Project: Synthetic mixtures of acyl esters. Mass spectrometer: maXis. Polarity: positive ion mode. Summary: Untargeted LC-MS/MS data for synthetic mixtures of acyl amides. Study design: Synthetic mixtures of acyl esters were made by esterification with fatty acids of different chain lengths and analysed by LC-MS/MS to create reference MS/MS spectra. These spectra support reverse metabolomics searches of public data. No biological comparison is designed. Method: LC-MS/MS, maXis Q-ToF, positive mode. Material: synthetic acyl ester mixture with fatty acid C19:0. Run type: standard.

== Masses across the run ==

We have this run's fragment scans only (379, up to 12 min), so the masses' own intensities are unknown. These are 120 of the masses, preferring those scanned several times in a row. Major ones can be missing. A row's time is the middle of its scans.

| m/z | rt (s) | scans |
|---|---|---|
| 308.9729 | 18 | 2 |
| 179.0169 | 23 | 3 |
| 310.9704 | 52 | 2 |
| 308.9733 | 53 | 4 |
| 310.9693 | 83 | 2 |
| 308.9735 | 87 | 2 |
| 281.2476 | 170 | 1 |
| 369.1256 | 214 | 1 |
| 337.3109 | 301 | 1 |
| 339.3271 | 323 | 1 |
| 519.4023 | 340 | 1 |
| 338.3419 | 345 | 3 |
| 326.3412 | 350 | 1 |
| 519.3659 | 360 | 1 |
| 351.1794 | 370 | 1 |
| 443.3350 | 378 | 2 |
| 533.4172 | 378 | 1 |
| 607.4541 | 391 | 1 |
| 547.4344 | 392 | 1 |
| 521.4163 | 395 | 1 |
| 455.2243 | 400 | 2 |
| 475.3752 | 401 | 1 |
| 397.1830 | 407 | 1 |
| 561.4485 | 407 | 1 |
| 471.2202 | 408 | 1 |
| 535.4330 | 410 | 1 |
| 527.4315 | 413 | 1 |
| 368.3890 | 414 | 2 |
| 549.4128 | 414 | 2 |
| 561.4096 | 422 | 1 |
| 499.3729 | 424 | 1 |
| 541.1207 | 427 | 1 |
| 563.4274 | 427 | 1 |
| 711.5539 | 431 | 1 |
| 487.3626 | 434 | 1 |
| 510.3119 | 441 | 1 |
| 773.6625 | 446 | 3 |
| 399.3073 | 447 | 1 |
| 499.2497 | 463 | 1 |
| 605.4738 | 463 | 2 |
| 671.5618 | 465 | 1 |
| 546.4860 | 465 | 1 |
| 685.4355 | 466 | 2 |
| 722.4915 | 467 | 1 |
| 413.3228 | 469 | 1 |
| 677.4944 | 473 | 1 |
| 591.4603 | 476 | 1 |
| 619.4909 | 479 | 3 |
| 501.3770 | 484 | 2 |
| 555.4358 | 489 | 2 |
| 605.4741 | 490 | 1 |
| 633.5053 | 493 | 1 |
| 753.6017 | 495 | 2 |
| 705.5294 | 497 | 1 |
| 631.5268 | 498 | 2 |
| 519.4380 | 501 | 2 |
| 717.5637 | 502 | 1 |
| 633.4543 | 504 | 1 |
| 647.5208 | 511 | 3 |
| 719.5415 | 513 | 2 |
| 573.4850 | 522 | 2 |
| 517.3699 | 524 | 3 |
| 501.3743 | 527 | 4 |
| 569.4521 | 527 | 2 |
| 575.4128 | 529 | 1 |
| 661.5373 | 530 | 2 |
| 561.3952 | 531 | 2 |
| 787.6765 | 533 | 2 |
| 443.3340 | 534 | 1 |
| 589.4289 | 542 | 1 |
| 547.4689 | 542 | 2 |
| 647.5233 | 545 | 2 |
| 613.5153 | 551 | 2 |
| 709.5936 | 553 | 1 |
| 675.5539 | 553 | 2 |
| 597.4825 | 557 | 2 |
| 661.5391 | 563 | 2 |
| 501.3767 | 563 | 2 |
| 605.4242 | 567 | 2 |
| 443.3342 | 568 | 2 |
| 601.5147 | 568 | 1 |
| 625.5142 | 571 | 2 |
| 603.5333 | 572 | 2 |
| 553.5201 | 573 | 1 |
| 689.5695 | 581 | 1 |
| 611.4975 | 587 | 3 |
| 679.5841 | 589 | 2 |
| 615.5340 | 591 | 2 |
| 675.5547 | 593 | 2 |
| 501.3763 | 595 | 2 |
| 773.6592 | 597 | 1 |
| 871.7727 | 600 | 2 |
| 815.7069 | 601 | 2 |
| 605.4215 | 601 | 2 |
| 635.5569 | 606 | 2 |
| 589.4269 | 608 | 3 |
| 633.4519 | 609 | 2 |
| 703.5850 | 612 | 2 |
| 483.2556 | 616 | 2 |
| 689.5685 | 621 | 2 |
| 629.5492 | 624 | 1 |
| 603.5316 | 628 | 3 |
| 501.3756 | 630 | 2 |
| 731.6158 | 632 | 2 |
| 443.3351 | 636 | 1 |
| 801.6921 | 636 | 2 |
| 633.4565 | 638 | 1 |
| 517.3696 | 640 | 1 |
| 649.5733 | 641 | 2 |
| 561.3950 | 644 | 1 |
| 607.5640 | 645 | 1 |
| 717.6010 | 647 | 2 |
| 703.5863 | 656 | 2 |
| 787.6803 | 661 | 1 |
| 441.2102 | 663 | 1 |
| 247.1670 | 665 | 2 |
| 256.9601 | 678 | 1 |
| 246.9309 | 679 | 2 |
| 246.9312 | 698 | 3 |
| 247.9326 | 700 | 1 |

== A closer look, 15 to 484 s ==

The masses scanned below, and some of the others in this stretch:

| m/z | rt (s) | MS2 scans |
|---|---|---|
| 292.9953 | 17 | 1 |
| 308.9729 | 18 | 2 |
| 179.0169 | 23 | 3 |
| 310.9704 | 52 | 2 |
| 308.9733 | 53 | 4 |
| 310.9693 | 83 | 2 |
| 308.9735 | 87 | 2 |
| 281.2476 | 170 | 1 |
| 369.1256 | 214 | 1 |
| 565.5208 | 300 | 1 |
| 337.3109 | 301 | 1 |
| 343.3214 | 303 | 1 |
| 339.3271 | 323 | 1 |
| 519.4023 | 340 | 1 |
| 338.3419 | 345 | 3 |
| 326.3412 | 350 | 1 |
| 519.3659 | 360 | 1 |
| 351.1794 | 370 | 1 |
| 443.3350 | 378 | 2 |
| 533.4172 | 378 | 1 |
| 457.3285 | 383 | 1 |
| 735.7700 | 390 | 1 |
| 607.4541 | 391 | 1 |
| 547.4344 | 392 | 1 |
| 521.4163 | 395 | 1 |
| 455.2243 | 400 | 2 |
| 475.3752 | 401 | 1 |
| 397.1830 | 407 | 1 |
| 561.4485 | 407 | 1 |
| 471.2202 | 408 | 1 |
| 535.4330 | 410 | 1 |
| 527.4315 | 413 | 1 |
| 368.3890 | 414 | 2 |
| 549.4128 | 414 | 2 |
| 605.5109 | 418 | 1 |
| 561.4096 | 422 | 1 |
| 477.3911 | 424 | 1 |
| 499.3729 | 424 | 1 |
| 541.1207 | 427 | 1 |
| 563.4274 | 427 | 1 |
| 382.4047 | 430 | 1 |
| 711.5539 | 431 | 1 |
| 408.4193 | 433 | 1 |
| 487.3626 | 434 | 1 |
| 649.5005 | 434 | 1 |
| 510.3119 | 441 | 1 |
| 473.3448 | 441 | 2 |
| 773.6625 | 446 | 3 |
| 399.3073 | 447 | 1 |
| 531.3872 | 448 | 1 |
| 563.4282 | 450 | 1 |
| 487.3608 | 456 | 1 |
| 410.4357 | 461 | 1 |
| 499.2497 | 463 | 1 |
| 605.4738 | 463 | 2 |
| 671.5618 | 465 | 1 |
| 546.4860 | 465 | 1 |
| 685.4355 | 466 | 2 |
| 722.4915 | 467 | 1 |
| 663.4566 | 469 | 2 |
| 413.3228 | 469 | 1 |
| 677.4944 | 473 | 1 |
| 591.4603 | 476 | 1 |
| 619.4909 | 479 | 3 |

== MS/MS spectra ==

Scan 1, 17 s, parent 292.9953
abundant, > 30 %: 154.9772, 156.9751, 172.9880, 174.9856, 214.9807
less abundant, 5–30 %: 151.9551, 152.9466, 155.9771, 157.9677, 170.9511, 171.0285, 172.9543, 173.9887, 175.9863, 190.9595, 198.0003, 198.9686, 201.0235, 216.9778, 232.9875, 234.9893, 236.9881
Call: Reads as inorganic or metal-containing ion.

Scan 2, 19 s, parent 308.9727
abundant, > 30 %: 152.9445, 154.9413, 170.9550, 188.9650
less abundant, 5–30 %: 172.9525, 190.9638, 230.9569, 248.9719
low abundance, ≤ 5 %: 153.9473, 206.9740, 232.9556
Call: Reads as inorganic or metal-containing ion.

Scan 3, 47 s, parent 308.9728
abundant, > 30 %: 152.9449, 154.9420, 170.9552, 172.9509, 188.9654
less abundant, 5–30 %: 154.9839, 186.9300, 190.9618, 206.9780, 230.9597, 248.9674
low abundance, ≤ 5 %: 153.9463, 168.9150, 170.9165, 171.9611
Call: Reads as inorganic or metal-containing ion.

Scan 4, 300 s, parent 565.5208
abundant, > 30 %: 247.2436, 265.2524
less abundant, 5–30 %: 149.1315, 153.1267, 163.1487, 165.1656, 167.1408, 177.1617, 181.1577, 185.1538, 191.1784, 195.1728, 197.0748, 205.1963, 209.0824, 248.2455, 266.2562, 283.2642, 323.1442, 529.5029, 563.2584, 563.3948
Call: Ion formula probably C36H69O4+. The call may need more than this one scan.
Peak assignments:
- m/z 149.1315 C11H17+
- m/z 153.1267 C10H17O+
- m/z 163.1487 C12H19+
- m/z 181.1577 C12H21O+
- m/z 185.1538 C11H21O2+
- m/z 191.1784 C14H23+
- m/z 265.2524 C18H33O+

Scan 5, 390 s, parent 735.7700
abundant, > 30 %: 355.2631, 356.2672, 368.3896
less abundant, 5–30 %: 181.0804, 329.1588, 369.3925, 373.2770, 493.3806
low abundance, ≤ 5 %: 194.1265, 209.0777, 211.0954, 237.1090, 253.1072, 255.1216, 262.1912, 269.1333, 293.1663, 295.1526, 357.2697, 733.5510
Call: Ion formula probably C48H99N2O2+. This ion alone may not settle the call.

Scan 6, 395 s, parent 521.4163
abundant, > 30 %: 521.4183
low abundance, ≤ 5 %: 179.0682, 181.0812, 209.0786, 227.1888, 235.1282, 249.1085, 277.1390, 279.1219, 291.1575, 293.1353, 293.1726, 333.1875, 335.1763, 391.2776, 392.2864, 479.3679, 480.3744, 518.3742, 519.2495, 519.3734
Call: Ion formula probably C30H58NaO5+. This ion alone may not settle the call.

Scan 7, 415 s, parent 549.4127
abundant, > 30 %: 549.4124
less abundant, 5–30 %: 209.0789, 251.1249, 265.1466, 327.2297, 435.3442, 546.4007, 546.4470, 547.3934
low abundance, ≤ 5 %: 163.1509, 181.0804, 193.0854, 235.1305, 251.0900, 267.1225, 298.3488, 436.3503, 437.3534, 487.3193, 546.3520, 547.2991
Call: The ion is C31H58NaO6+. A better scan would help confirm this.

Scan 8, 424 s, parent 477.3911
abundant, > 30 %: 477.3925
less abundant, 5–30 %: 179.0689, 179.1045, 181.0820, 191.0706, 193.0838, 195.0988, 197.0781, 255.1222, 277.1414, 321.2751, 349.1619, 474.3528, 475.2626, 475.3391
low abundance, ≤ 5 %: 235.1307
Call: The ion is C28H54NaO4+. This ion alone may not settle the call.

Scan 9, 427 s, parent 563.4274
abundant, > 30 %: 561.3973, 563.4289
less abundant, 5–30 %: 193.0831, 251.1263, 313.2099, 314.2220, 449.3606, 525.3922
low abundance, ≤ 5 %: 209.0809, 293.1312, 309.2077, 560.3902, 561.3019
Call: Ion formula probably C32H60NaO6+. A better scan would help confirm this.

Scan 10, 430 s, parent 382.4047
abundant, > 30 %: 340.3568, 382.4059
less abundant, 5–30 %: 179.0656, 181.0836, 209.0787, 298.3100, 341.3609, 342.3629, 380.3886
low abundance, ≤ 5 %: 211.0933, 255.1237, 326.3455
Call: Losses from the precursor: C3H6 to 340.3568. Candidate ion formulas, none certain: C25H52NO+, score 0.27.

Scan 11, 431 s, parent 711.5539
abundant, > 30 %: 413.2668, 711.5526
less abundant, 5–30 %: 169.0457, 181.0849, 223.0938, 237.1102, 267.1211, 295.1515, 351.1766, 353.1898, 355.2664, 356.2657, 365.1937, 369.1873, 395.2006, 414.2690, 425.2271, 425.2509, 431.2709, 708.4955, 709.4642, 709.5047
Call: Ion formula probably C43H76NaO6+. This ion alone may not settle the call.
Peak assignments:
- m/z 181.0849 C10H13O3+
- m/z 223.0938 C10H16NaO4+
- m/z 237.1102 C11H18NaO4+
- m/z 267.1211 C14H19O5+
- m/z 295.1515 C14H24NaO5+
- m/z 351.1766 C17H28NaO6+
- m/z 413.2668 C24H38NaO4+
- m/z 711.5526 C43H76NaO6+ (precursor)

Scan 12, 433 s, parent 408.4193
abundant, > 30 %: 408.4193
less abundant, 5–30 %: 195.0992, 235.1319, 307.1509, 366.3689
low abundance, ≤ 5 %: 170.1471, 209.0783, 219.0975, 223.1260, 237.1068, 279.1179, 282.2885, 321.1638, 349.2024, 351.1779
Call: Ion formula probably C27H54NO+. A better scan would help confirm this.

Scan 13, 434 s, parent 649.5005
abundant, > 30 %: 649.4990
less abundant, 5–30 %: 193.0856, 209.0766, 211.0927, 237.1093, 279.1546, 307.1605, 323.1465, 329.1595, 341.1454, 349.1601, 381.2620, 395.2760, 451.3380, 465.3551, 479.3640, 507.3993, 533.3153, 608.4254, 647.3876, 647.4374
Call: Ion formula probably C46H65O2+. A better scan would help confirm this.

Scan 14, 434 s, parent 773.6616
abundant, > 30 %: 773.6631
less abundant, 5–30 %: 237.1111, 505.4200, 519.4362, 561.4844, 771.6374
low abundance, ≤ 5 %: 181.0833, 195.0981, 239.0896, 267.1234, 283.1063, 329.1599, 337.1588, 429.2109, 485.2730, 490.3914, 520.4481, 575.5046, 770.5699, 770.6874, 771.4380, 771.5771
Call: Ion formula probably C47H90NaO6+. This ion alone may not settle the call.

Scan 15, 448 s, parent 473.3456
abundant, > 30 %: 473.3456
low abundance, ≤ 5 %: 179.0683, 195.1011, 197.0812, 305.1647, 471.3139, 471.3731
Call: Ion formula probably C24H50NaO7+. A better scan would help confirm this.

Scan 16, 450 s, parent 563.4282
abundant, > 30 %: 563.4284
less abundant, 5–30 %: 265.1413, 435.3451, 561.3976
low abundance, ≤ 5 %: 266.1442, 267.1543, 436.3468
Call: Ion C32H60NaO6+, likely [M+Na]+ of C32H60O6; structure open. A better scan would help confirm this.
Peak assignments:
- m/z 265.1413 C13H22NaO4+
- m/z 563.4284 C32H60NaO6+ (precursor)

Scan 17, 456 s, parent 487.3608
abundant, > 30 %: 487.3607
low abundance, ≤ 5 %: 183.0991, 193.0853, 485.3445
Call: Ion formula probably C25H52NaO7+.

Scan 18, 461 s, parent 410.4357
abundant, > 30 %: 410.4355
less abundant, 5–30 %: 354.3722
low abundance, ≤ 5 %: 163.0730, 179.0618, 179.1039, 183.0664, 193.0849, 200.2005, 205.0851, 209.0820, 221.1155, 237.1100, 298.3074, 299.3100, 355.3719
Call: Losses from the precursor: C4H8 to 354.3722. Candidate ion formulas, none certain: C27H56NO+, score 0.10.

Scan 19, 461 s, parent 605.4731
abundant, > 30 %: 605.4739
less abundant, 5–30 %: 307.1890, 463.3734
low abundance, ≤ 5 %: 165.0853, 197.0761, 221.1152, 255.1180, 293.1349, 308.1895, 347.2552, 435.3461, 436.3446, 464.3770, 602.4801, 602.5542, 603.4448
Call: Ion formula probably C35H66NaO6+. A better scan would help confirm this.
Peak assignments:
- m/z 221.1152 C11H18NaO3+
- m/z 293.1349 C14H22NaO5+
- m/z 307.1890 C18H27O4+
- m/z 347.2552 C20H36NaO3+
- m/z 435.3461 C27H47O4+
- m/z 463.3734 C27H52NaO4+
- m/z 605.4739 C35H66NaO6+ (precursor)

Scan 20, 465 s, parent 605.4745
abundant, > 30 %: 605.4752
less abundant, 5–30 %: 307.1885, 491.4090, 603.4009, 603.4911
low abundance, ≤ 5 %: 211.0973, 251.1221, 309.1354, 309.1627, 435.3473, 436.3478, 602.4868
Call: Ion formula probably C35H66NaO6+. A better scan would help confirm this.
Peak assignments:
- m/z 435.3473 C27H47O4+
- m/z 491.4090 C31H55O4+
- m/z 605.4752 C35H66NaO6+ (precursor)

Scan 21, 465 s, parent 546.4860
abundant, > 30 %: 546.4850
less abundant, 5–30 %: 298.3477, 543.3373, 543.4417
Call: Ion formula probably C33H65NNaO3+. This ion alone may not settle the call.

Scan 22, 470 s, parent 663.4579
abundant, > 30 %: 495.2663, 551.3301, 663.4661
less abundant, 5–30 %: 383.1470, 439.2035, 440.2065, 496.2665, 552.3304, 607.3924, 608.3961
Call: Losses from the precursor: C4H8 to 607.3924. Candidate ion formulas, none certain: C49H59O+, score 0.11.

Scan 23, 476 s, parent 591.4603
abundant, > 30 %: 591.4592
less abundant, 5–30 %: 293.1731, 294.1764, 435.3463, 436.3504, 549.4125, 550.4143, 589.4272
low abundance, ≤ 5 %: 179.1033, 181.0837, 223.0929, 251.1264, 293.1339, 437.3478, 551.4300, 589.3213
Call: Ion formula probably C34H64NaO6+.
Peak assignments:
- m/z 179.1033 C9H16NaO2+
- m/z 251.1264 C14H19O4+
- m/z 435.3463 C27H47O4+
- m/z 549.4125 C31H58NaO6+ (C3H6 lost)
- m/z 591.4592 C34H64NaO6+ (precursor)

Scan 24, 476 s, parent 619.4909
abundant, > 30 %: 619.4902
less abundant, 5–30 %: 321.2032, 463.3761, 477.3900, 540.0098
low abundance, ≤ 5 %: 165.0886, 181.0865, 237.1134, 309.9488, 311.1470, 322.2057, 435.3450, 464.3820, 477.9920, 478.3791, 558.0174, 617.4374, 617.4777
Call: Ion formula probably C36H68NaO6+. A better scan would help confirm this.
Peak assignments:
- m/z 165.0886 C8H14NaO2+
- m/z 181.0865 C10H13O3+
- m/z 321.2032 C17H30NaO4+
- m/z 477.3900 C28H54NaO4+
- m/z 619.4902 C36H68NaO6+ (precursor)

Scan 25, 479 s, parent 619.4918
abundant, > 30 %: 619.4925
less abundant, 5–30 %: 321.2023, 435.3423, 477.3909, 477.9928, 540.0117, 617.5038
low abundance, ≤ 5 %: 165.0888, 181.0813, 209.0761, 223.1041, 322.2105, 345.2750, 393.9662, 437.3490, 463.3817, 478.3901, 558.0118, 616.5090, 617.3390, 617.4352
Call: Ion formula probably C36H68NaO6+. A better scan would help confirm this.

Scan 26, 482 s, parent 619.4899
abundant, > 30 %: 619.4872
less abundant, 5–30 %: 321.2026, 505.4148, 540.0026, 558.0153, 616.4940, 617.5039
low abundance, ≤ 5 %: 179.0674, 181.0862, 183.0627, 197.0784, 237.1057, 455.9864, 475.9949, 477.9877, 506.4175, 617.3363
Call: Ion formula probably C36H68NaO6+. A better scan would help confirm this.

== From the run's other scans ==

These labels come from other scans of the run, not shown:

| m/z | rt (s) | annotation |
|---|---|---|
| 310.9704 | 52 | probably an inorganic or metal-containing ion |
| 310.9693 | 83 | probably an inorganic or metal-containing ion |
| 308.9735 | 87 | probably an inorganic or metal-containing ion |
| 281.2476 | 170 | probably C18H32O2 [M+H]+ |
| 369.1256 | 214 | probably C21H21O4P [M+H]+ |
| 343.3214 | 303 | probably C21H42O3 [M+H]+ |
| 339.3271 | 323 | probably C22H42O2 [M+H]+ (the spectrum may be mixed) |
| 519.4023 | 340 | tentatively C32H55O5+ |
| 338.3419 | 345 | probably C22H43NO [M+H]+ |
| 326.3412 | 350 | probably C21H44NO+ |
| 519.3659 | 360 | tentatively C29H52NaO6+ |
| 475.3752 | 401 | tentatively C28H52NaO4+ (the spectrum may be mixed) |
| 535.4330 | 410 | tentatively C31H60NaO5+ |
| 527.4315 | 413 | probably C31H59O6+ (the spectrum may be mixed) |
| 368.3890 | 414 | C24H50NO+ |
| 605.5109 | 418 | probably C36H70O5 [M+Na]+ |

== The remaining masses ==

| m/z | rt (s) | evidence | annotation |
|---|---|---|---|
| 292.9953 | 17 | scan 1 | probably an inorganic or metal-containing ion |
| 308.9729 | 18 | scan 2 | probably an inorganic or metal-containing ion |
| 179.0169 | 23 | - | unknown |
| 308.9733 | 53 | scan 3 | probably an inorganic or metal-containing ion |
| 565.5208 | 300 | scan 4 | tentatively C36H69O4+ |
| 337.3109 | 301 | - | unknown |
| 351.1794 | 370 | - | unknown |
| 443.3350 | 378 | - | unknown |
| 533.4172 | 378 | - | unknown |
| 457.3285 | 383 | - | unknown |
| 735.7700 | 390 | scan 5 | tentatively C48H99N2O2+ |
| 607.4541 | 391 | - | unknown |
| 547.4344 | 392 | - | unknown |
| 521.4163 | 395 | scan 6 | tentatively C30H58NaO5+ |
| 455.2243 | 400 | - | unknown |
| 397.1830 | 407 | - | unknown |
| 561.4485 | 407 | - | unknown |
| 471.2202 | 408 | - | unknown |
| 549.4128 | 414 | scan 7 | probably C31H58NaO6+ |
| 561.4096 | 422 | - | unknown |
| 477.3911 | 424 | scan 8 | probably C28H54NaO4+ |
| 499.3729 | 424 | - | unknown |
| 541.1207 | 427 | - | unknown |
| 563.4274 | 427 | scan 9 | tentatively C32H60NaO6+ |
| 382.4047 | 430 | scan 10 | unknown |
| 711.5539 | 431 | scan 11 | tentatively C43H76NaO6+ |
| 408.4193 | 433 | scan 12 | tentatively C27H54NO+ |
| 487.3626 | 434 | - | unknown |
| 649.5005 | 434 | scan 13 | tentatively C46H65O2+ |
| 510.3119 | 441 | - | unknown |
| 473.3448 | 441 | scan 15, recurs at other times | tentatively C24H50NaO7+ (perhaps background, or a peak's tail) |
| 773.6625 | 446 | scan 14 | tentatively C47H90NaO6+ |
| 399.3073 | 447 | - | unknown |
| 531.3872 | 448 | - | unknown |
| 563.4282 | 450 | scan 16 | probably C32H60O6 [M+Na]+ |
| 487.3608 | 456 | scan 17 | tentatively C25H52NaO7+ |
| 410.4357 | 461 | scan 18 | unknown |
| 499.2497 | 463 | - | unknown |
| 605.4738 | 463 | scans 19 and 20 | tentatively C35H66NaO6+ |
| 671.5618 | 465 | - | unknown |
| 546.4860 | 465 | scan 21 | tentatively C33H65NNaO3+ |
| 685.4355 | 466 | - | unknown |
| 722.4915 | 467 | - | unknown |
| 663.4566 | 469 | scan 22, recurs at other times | unknown (perhaps background, or a peak's tail) |
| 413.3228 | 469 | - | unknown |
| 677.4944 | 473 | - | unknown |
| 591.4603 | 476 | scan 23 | tentatively C34H64NaO6+ |
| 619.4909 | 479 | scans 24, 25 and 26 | tentatively C36H68NaO6+ |